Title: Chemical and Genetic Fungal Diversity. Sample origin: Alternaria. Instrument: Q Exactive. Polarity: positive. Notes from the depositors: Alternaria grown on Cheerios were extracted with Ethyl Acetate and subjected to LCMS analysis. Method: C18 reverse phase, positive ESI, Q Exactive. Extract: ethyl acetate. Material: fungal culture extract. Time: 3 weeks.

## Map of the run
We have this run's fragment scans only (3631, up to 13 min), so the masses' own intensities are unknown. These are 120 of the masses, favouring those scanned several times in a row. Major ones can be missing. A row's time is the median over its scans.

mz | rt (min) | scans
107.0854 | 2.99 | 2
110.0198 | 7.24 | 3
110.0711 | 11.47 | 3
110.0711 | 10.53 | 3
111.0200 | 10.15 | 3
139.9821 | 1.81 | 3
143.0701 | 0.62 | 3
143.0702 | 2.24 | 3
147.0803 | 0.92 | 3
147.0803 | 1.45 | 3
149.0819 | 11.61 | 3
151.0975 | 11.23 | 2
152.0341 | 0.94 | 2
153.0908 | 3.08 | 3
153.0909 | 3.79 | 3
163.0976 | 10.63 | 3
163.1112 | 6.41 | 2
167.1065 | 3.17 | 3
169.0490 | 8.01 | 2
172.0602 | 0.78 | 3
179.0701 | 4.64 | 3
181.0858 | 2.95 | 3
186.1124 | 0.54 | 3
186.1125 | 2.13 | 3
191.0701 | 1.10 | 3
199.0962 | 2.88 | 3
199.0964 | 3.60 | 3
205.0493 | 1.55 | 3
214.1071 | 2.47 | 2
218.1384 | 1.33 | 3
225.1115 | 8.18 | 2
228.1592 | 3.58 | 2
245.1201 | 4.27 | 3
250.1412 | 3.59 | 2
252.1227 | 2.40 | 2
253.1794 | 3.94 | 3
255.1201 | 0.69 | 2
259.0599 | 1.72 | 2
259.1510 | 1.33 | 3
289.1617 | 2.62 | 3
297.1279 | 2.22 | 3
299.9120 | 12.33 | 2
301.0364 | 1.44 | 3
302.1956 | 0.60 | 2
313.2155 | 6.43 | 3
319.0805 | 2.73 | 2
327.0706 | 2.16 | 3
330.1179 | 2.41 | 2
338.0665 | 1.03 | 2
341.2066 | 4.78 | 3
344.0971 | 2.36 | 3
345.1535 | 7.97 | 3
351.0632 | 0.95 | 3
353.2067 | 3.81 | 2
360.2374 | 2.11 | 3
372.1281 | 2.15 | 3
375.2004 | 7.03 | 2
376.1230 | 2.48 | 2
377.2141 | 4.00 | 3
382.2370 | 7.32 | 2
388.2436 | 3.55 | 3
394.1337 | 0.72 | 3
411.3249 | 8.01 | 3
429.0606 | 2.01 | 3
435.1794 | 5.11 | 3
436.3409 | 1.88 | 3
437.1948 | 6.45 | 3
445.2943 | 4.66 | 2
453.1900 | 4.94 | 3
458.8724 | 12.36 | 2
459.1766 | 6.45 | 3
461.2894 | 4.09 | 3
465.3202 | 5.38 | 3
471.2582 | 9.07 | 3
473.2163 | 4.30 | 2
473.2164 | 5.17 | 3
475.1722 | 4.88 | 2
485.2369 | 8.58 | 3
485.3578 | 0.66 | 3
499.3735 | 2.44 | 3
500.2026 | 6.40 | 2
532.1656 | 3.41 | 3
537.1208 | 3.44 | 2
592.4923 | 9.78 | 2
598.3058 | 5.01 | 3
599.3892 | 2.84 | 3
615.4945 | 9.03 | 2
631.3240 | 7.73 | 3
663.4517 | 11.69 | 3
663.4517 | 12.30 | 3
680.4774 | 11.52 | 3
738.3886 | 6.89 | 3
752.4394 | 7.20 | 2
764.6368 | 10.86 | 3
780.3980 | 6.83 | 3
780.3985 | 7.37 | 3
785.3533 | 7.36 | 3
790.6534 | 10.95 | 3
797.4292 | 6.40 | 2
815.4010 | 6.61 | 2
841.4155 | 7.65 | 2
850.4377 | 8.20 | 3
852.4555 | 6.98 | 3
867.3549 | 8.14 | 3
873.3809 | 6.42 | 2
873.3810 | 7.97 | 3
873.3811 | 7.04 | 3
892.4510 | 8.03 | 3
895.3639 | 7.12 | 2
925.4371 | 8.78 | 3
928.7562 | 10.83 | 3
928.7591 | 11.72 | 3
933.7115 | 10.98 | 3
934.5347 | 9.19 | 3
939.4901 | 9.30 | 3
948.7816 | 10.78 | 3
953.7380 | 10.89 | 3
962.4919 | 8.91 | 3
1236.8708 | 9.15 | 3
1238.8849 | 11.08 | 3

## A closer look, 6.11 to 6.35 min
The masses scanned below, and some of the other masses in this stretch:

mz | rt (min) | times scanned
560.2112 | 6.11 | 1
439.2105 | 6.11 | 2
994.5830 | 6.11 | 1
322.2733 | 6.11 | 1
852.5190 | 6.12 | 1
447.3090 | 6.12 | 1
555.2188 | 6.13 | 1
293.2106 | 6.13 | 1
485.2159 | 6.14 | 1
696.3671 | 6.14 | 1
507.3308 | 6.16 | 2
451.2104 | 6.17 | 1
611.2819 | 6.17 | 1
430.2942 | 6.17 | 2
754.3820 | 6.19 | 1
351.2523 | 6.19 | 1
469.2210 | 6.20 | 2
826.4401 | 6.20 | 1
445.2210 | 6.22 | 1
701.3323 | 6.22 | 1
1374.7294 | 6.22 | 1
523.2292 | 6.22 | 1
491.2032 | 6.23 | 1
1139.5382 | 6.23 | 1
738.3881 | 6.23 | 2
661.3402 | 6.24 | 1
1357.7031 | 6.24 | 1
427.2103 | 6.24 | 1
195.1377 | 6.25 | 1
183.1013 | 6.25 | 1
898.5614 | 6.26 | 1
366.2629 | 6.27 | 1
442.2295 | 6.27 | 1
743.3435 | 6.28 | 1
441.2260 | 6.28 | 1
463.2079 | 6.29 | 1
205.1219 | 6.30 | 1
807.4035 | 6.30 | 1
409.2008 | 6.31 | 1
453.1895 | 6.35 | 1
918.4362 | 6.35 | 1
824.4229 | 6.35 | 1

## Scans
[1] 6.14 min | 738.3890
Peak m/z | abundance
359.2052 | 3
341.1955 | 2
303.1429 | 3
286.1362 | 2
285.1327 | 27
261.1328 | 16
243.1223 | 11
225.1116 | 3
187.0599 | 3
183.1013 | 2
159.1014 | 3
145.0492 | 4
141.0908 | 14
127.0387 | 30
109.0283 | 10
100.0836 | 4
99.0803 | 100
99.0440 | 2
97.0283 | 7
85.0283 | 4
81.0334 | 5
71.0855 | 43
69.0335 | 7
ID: Ion C34H60NO16+, likely [M+NH4]+ of C34H56O16; structure open. Class: Saccharolipids.
Assigned peaks: m/z 69.0335 C4H5O+ | m/z 71.0855 C5H11+ | m/z 81.0334 C5H5O+ | m/z 85.0283 C4H5O2+ | m/z 97.0283 C5H5O2+ | m/z 99.0803 C6H11O+ | m/z 109.0283 C6H5O2+ | m/z 127.0387 C6H7O3+ | m/z 141.0908 C8H13O2+ | m/z 243.1223 C12H19O5+ | m/z 261.1328 C12H21O6+ | m/z 285.1327 C14H21O6+

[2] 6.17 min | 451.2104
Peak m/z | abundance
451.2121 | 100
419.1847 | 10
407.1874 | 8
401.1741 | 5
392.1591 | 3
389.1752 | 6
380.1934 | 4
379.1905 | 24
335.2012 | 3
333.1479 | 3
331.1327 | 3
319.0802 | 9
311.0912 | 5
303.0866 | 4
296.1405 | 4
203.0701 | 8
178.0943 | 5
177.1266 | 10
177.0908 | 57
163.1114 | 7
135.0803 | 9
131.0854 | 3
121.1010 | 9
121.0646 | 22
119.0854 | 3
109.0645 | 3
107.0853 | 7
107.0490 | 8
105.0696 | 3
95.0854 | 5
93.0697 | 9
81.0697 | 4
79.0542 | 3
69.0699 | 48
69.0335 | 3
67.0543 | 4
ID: Best ion formula, uncertain: C27H31O6+.
Assigned peaks: m/z 67.0543 C5H7+ | m/z 69.0335 C4H5O+ | m/z 69.0699 C5H9+ | m/z 79.0542 C6H7+ | m/z 81.0697 C6H9+ | m/z 93.0697 C7H9+ | m/z 95.0854 C7H11+ | m/z 105.0696 C8H9+ | m/z 107.0490 C7H7O+ | m/z 107.0853 C8H11+ | m/z 109.0645 C7H9O+ | m/z 119.0854 C9H11+ | m/z 121.0646 C8H9O+ | m/z 121.1010 C9H13+ | m/z 131.0854 C10H11+ | m/z 135.0803 C9H11O+ | m/z 163.1114 C11H15O+ | m/z 177.0908 C11H13O2+ | m/z 177.1266 C12H17O+ | m/z 203.0701 C12H11O3+ | m/z 303.0866 C16H15O6+ | m/z 311.0912 C18H15O5+ | m/z 331.1327 C22H19O3+ | m/z 333.1479 C22H21O3+ | m/z 335.2012 C23H27O2+ | m/z 379.1905 C24H27O4+ loss of C3H4O2 | m/z 389.1752 C25H25O4+ loss of C2H6O2 | m/z 401.1741 C26H25O4+ | m/z 419.1847 C26H27O5+ loss of CH4O | m/z 451.2121 C27H31O6+ precursor

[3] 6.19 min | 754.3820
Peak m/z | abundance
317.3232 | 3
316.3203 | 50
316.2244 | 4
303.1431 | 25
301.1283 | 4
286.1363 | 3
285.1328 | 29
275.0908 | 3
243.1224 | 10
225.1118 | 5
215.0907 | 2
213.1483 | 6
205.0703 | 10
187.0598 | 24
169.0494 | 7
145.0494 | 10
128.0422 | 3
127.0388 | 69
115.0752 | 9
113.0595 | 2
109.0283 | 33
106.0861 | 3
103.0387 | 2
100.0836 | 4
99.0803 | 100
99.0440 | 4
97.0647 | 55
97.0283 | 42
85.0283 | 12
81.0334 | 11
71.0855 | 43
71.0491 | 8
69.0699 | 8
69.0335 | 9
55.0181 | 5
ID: Low-mass fragments fit 169.0494 C8H9O4+, 145.0494 C6H9O4+, 127.0388 C6H7O3+, 115.0752 C6H11O2+, 109.0283 C6H5O2+, 99.0803 C6H11O+, 97.0647 C6H9O+, 97.0283 C5H5O2+, 85.0283 C4H5O2+, 81.0334 C5H5O+, 71.0855 C5H11+, 71.0491 C4H7O+, 69.0699 C5H9+, 69.0335 C4H5O+, 55.0181 C3H3O+. Candidate ion formulas, none certain: C32H61NNaO17+ 0.10.

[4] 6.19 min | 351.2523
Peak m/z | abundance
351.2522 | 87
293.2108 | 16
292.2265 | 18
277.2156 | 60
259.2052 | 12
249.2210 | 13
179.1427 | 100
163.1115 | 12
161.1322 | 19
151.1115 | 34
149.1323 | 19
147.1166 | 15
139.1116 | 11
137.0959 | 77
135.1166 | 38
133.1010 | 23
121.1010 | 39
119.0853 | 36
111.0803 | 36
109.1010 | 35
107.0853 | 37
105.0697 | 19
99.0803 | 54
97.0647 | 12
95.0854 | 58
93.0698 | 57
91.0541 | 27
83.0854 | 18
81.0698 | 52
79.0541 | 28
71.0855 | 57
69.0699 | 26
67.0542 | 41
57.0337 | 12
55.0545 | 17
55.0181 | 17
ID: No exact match. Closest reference: FA 18:3;O ([M+H]+ 295.2268), shifted by +56.0262 (+C3H4O). Ion C21H35O4+, neutral C21H34O4. Treat the relationship as a lead only.
Assigned peaks: m/z 55.0545 C4H7+ | m/z 67.0542 C5H7+ | m/z 69.0699 C5H9+ | m/z 71.0855 C5H11+ | m/z 79.0541 C6H7+ | m/z 81.0698 C6H9+ | m/z 83.0854 C6H11+ | m/z 91.0541 C7H7+ | m/z 93.0698 C7H9+ | m/z 95.0854 C7H11+ | m/z 97.0647 C6H9O+ | m/z 99.0803 C6H11O+ | m/z 105.0697 C8H9+ | m/z 107.0853 C8H11+ | m/z 109.1010 C8H13+ | m/z 111.0803 C7H11O+ | m/z 119.0853 C9H11+ | m/z 121.1010 C9H13+ | m/z 133.1010 C10H13+ | m/z 135.1166 C10H15+ | m/z 137.0959 C9H13O+ | m/z 139.1116 C9H15O+ | m/z 147.1166 C11H15+ | m/z 149.1323 C11H17+ | m/z 151.1115 C10H15O+ | m/z 161.1322 C12H17+ | m/z 163.1115 C11H15O+ | m/z 179.1427 C12H19O+ | m/z 277.2156 C18H29O2+ loss of C3H6O2 | m/z 351.2522 C21H35O4+ precursor

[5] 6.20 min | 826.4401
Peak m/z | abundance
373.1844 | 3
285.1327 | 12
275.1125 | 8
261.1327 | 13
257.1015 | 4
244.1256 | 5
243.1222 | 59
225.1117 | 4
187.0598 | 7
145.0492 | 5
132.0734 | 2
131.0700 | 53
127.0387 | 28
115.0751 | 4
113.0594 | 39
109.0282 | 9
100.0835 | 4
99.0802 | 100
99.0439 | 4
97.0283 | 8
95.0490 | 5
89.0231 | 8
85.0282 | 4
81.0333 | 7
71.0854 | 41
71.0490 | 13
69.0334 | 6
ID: Low-mass fragments fit 145.0492 C6H9O4+, 131.0700 C6H11O3+, 127.0387 C6H7O3+, 113.0594 C6H9O2+, 109.0282 C6H5O2+, 99.0802 C6H11O+, 97.0283 C5H5O2+, 89.0231 C3H5O3+, 81.0333 C5H5O+, 71.0854 C5H11+, 71.0490 C4H7O+, 69.0334 C4H5O+.

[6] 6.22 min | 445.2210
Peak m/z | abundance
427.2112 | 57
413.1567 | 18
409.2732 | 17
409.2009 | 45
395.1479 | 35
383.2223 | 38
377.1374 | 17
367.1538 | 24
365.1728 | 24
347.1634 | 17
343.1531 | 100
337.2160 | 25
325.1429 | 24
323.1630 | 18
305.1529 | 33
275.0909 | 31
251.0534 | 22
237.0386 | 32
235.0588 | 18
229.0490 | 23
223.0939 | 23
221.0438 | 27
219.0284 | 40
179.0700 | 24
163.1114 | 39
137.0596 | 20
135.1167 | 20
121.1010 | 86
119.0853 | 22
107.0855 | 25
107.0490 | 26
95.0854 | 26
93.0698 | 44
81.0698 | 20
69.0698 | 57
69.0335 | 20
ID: Composition C25H33O7+; not identified further.
Assigned peaks: m/z 69.0335 C4H5O+ | m/z 69.0698 C5H9+ | m/z 81.0698 C6H9+ | m/z 93.0698 C7H9+ | m/z 95.0854 C7H11+ | m/z 107.0490 C7H7O+ | m/z 107.0855 C8H11+ | m/z 119.0853 C9H11+ | m/z 121.1010 C9H13+ | m/z 135.1167 C10H15+ | m/z 137.0596 C8H9O2+ | m/z 163.1114 C11H15O+ | m/z 179.0700 C10H11O3+ | m/z 219.0284 C11H7O5+ | m/z 221.0438 C11H9O5+ | m/z 229.0490 C13H9O4+ | m/z 235.0588 C12H11O5+ | m/z 237.0386 C11H9O6+ | m/z 275.0909 C15H15O5+ | m/z 323.1630 C21H23O3+ | m/z 325.1429 C20H21O4+ | m/z 337.2160 C23H29O2+ | m/z 343.1531 C20H23O5+ | m/z 347.1634 C23H23O3+ | m/z 367.1538 C22H23O5+ | m/z 383.2223 C24H31O4+ loss of CH2O3 | m/z 409.2009 C25H29O5+ loss of 2 H2O | m/z 427.2112 C25H31O6+ loss of H2O

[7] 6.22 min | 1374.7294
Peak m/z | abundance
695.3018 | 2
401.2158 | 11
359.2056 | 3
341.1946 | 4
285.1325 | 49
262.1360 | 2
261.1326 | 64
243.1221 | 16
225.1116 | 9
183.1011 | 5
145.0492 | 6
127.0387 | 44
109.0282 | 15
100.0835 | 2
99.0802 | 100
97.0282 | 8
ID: Low-mass fragments fit 145.0492 C6H9O4+, 127.0387 C6H7O3+, 109.0282 C6H5O2+, 99.0802 C6H11O+, 97.0282 C5H5O2+.

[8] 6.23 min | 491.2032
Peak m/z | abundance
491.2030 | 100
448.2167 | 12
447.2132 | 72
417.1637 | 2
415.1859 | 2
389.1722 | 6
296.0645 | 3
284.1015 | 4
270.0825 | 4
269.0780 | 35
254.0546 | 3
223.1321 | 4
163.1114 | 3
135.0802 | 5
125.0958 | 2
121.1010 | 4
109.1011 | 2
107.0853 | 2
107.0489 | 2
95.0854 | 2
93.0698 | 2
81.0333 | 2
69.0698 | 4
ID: Ion C27H32NaO7+, likely [M+Na]+ of C27H32O7; structure open.
Assigned peaks: m/z 69.0698 C5H9+ | m/z 121.1010 C9H13+ | m/z 135.0802 C9H11O+ | m/z 163.1114 C11H15O+ | m/z 223.1321 C13H19O3+ | m/z 269.0780 C14H14NaO4+ | m/z 389.1722 C23H26NaO4+ | m/z 447.2132 C26H32NaO5+ loss of CO2 | m/z 491.2030 C27H32NaO7+ precursor

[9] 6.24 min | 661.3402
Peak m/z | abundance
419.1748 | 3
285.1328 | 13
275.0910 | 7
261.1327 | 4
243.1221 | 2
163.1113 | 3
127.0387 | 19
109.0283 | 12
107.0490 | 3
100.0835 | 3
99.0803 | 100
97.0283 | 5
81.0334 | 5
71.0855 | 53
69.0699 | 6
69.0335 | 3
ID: Low-mass fragments fit 127.0387 C6H7O3+, 109.0283 C6H5O2+, 99.0803 C6H11O+, 97.0283 C5H5O2+, 81.0334 C5H5O+, 71.0855 C5H11+, 69.0699 C5H9+. Candidate ion formulas, none certain: C32H53O14+ 0.23.

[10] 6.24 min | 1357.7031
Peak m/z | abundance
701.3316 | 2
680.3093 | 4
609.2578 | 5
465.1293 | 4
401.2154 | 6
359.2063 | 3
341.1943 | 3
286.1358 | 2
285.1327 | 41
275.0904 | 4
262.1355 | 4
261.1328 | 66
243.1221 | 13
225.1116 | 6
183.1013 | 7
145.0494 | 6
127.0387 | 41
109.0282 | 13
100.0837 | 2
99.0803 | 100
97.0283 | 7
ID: Low-mass fragments fit 145.0494 C6H9O4+, 127.0387 C6H7O3+, 109.0282 C6H5O2+, 99.0803 C6H11O+, 97.0283 C5H5O2+.

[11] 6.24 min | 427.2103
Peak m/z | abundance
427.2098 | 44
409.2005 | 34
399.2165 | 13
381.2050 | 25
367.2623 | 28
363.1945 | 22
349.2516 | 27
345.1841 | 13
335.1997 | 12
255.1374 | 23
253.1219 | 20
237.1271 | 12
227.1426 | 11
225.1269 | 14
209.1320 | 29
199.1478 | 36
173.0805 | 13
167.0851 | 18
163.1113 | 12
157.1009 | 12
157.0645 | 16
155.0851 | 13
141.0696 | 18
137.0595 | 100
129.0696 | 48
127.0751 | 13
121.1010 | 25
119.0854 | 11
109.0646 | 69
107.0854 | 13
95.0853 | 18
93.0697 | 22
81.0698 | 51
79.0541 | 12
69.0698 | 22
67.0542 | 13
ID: Best ion formula, uncertain: C25H31O6+.
Assigned peaks: m/z 67.0542 C5H7+ | m/z 69.0698 C5H9+ | m/z 79.0541 C6H7+ | m/z 81.0698 C6H9+ | m/z 93.0697 C7H9+ | m/z 95.0853 C7H11+ | m/z 107.0854 C8H11+ | m/z 109.0646 C7H9O+ | m/z 119.0854 C9H11+ | m/z 121.1010 C9H13+ | m/z 127.0751 C7H11O2+ | m/z 129.0696 C10H9+ | m/z 137.0595 C8H9O2+ | m/z 141.0696 C11H9+ | m/z 155.0851 C12H11+ | m/z 157.0645 C11H9O+ | m/z 157.1009 C12H13+ | m/z 163.1113 C11H15O+ | m/z 167.0851 C13H11+ | m/z 173.0805 C8H13O4+ | m/z 199.1478 C15H19+ | m/z 209.1320 C16H17+ | m/z 225.1269 C16H17O+ | m/z 227.1426 C16H19O+ | m/z 237.1271 C17H17O+ | m/z 253.1219 C17H17O2+ | m/z 255.1374 C17H19O2+ | m/z 335.1997 C23H27O2+ loss of C2H4O4 | m/z 345.1841 C24H25O2+ | m/z 363.1945 C24H27O3+ loss of CH2O2 + H2O | m/z 381.2050 C24H29O4+ loss of CH2O2 | m/z 399.2165 C24H31O5+ loss of CO | m/z 409.2005 C25H29O5+ loss of H2O | m/z 427.2098 C25H31O6+ precursor

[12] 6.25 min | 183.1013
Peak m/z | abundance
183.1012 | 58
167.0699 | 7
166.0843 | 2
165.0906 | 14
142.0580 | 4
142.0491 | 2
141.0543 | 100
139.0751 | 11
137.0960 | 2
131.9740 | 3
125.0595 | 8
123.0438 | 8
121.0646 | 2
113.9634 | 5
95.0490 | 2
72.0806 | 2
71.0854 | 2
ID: Ion C10H15O3+, likely [M+H]+ of C10H14O3; structure open.
Assigned peaks: m/z 123.0438 C7H7O2+ loss of C3H8O | m/z 125.0595 C7H9O2+ loss of C3H6O | m/z 139.0751 C8H11O2+ loss of C2H4O | m/z 141.0543 C7H9O3+ loss of C3H6 | m/z 165.0906 C10H13O2+ loss of H2O | m/z 167.0699 C9H11O3+ loss of CH4 | m/z 183.1012 C10H15O3+ precursor

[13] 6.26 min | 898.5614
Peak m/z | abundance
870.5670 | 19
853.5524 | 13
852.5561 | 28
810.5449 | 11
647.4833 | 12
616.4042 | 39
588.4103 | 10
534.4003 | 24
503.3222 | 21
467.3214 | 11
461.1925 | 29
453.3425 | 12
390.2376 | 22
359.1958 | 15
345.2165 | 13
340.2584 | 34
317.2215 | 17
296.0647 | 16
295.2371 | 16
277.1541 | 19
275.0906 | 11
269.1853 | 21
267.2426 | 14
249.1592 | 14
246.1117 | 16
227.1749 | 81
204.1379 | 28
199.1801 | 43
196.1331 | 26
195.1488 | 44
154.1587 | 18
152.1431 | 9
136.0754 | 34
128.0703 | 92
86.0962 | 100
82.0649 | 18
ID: Precursor loses CO to 870.5670, CH2O2 to 852.5561. Low-mass fragments fit 154.1587 C10H20N+, 152.1431 C10H18N+, 136.0754 C8H10NO+, 128.0703 C6H10NO2+, 86.0962 C5H12N+, 82.0649 C5H8N+. Commonly read as 136.0754 (tyrosine immonium), 86.0962 (leucine or isoleucine immonium), though other structures fit.

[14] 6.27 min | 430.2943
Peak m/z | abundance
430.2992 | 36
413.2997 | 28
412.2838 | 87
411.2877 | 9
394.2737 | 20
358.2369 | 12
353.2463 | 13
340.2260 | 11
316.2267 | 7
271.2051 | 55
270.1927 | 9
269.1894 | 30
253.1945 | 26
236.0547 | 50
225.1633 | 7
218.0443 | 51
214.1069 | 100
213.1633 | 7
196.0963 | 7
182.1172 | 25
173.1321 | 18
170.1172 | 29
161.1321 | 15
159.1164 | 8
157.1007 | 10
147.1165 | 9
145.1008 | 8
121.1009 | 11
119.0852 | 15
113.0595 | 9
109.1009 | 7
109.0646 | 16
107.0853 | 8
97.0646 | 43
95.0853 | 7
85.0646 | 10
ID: Composition C26H40NO4+; not identified further.
Assigned peaks: m/z 85.0646 C5H9O+ | m/z 95.0853 C7H11+ | m/z 97.0646 C6H9O+ | m/z 107.0853 C8H11+ | m/z 109.0646 C7H9O+ | m/z 109.1009 C8H13+ | m/z 113.0595 C6H9O2+ | m/z 119.0852 C9H11+ | m/z 121.1009 C9H13+ | m/z 145.1008 C11H13+ | m/z 147.1165 C11H15+ | m/z 157.1007 C12H13+ | m/z 159.1164 C12H15+ | m/z 161.1321 C12H17+ | m/z 170.1172 C9H16NO2+ | m/z 173.1321 C13H17+ | m/z 182.1172 C10H16NO2+ | m/z 196.0963 C10H14NO3+ | m/z 213.1633 C16H21+ | m/z 214.1069 C10H16NO4+ | m/z 218.0443 C11H8NO4+ | m/z 225.1633 C17H21+ | m/z 253.1945 C19H25+ | m/z 269.1894 C19H25O+ | m/z 271.2051 C19H27O+ | m/z 316.2267 C20H30NO2+ | m/z 340.2260 C22H30NO2+ loss of C4H10O2 | m/z 353.2463 C24H33O2+ loss of C2H7NO2 | m/z 358.2369 C22H32NO3+ loss of C4H8O | m/z 394.2737 C26H36NO2+ loss of 2 H2O | m/z 412.2838 C26H38NO3+ loss of H2O | m/z 430.2992 C26H40NO4+ precursor

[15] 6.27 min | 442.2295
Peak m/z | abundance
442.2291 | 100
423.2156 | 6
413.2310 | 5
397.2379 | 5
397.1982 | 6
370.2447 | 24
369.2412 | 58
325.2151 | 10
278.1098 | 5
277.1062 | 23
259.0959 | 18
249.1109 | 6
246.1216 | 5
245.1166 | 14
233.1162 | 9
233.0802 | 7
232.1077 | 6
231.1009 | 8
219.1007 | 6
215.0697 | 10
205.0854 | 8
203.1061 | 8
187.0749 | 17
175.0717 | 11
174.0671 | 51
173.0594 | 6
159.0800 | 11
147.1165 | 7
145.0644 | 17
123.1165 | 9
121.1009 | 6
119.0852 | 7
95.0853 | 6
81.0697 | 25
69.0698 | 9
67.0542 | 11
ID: Low-mass fragments fit 147.1165 C11H15+, 123.1165 C9H15+, 121.1009 C9H13+, 119.0852 C9H11+, 95.0853 C7H11+, 81.0697 C6H9+, 69.0698 C5H9+, 67.0542 C5H7+.

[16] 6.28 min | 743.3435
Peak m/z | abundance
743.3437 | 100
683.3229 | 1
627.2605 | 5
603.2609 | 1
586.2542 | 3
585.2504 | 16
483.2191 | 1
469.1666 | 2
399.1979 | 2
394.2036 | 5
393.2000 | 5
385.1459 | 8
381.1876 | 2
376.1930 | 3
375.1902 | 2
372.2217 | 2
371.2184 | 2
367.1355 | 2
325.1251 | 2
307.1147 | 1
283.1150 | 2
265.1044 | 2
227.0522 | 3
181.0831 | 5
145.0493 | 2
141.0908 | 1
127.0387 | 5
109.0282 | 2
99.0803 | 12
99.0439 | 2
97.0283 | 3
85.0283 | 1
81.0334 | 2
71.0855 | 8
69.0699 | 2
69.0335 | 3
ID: Elutes with scan 1, and the two masses fit one molecule, C34H56O16, as [M+NH4]+ there and [M+Na]+ here. The ion is then C34H56NaO16+.
Assigned peaks: m/z 69.0335 C4H5O+ | m/z 69.0699 C5H9+ | m/z 71.0855 C5H11+ | m/z 81.0334 C5H5O+ | m/z 85.0283 C4H5O2+ | m/z 97.0283 C5H5O2+ | m/z 99.0439 C5H7O2+ | m/z 99.0803 C6H11O+ | m/z 109.0282 C6H5O2+ | m/z 127.0387 C6H7O3+ | m/z 141.0908 C8H13O2+ | m/z 145.0493 C6H9O4+ | m/z 181.0831 C8H14NaO3+ | m/z 227.0522 C8H12NaO6+ | m/z 265.1044 C12H18NaO5+ | m/z 283.1150 C12H20NaO6+ | m/z 307.1147 C14H20NaO6+ | m/z 325.1251 C14H22NaO7+ | m/z 367.1355 C16H24NaO8+ | m/z 371.2184 C21H32NaO4+ | m/z 381.1876 C18H30NaO7+ | m/z 385.1459 C16H26NaO9+ | m/z 399.1979 C18H32NaO8+ | m/z 469.1666 C20H30NaO11+ | m/z 483.2191 C22H36NaO10+ | m/z 585.2504 C26H42NaO13+ | m/z 603.2609 C26H44NaO14+ | m/z 627.2605 C28H44NaO14+ | m/z 683.3229 C32H52NaO14+ loss of C2H4O2 | m/z 743.3437 C34H56NaO16+ precursor

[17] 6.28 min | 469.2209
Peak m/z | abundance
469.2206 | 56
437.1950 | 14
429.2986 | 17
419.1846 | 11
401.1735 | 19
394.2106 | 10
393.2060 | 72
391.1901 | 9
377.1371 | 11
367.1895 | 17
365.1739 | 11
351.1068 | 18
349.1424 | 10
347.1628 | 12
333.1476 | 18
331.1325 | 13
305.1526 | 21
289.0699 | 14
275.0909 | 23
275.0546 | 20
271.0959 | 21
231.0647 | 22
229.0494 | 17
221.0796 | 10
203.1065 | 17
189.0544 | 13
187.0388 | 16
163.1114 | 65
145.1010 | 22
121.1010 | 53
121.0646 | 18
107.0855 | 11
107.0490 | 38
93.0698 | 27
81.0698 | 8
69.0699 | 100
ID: Elutes with scan 8, and together they fit one molecule, C27H32O7, as [M+Na]+ there and [M+H]+ here. The ion is then C27H33O7+.
Assigned peaks: m/z 69.0699 C5H9+ | m/z 81.0698 C6H9+ | m/z 93.0698 C7H9+ | m/z 107.0490 C7H7O+ | m/z 107.0855 C8H11+ | m/z 121.0646 C8H9O+ | m/z 121.1010 C9H13+ | m/z 145.1010 C11H13+ | m/z 163.1114 C11H15O+ | m/z 187.0388 C11H7O3+ | m/z 189.0544 C11H9O3+ | m/z 203.1065 C13H15O2+ | m/z 221.0796 C12H13O4+ | m/z 229.0494 C13H9O4+ | m/z 231.0647 C13H11O4+ | m/z 271.0959 C16H15O4+ | m/z 275.0546 C14H11O6+ | m/z 275.0909 C15H15O5+ | m/z 289.0699 C15H13O6+ | m/z 305.1526 C21H21O2+ | m/z 333.1476 C22H21O3+ | m/z 347.1628 C23H23O3+ | m/z 349.1424 C22H21O4+ | m/z 365.1739 C23H25O4+ | m/z 367.1895 C23H27O4+ | m/z 391.1901 C25H27O4+ loss of C2H6O3 | m/z 393.2060 C25H29O4+ loss of C2H4O3 | m/z 401.1735 C26H25O4+ | m/z 419.1846 C26H27O5+ | m/z 437.1950 C26H29O6+ loss of CH4O | m/z 469.2206 C27H33O7+ precursor

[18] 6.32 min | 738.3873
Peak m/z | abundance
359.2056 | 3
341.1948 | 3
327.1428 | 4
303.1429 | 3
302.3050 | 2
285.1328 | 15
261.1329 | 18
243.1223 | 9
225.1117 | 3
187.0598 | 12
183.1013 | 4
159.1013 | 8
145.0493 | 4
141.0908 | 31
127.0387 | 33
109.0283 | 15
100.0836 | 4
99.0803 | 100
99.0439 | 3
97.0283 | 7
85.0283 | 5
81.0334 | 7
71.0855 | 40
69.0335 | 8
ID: Ion C34H60NO16+, likely [M+NH4]+ of C34H56O16; structure open.
Assigned peaks: m/z 69.0335 C4H5O+ | m/z 71.0855 C5H11+ | m/z 81.0334 C5H5O+ | m/z 85.0283 C4H5O2+ | m/z 97.0283 C5H5O2+ | m/z 99.0803 C6H11O+ | m/z 109.0283 C6H5O2+ | m/z 127.0387 C6H7O3+ | m/z 141.0908 C8H13O2+ | m/z 145.0493 C6H9O4+ | m/z 159.1013 C8H15O3+ | m/z 187.0598 C8H11O5+ | m/z 243.1223 C12H19O5+ | m/z 261.1329 C12H21O6+ | m/z 285.1328 C14H21O6+

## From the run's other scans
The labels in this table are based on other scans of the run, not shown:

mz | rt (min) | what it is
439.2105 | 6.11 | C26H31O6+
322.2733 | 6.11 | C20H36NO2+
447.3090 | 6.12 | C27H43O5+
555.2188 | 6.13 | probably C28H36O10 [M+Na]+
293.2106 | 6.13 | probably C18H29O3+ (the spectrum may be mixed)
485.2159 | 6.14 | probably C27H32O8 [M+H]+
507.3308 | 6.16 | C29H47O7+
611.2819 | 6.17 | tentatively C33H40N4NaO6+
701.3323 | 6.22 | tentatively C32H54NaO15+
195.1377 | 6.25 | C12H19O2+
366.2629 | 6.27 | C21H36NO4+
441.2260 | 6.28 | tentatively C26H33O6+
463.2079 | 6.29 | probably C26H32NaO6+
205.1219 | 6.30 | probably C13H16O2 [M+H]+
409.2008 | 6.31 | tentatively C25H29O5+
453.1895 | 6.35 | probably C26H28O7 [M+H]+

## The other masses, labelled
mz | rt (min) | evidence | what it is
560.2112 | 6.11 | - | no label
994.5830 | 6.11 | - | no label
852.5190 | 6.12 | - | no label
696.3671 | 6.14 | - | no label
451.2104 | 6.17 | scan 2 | tentatively C27H31O6+
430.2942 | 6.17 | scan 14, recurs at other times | C26H40NO4+ (perhaps background, or a peak's tail)
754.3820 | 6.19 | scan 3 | no label
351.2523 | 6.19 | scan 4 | probably C21H34O4 [M+H]+
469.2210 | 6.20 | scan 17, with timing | probably [M+H]+ of the molecule that gives 491.2032 (C27H32O7)
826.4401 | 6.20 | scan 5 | no label
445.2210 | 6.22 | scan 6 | C25H33O7+
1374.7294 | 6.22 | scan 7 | no label
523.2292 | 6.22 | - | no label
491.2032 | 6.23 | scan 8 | probably C27H32O7 [M+Na]+
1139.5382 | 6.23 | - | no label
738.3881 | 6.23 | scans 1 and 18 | probably C34H56O16 [M+NH4]+
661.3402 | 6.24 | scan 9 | no label
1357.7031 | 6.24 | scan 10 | no label
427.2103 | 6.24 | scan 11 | tentatively C25H31O6+
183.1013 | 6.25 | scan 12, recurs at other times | probably C10H14O3 [M+H]+ (perhaps background, or a peak's tail)
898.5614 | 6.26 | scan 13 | no label
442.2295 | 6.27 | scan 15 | no label
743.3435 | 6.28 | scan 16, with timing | probably [M+Na]+ of the molecule that gives 738.3881 (C34H56O16)
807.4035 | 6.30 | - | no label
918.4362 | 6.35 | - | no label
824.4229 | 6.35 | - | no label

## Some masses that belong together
- At 6.23 min, 2 masses probably come from one molecule, C27H32O7: 491.2032 [M+Na]+ and 469.2210 [M+H]+.
- At 6.23 min, 2 masses probably come from one molecule, C34H56O16: 738.3881 [M+NH4]+ and 743.3435 [M+Na]+.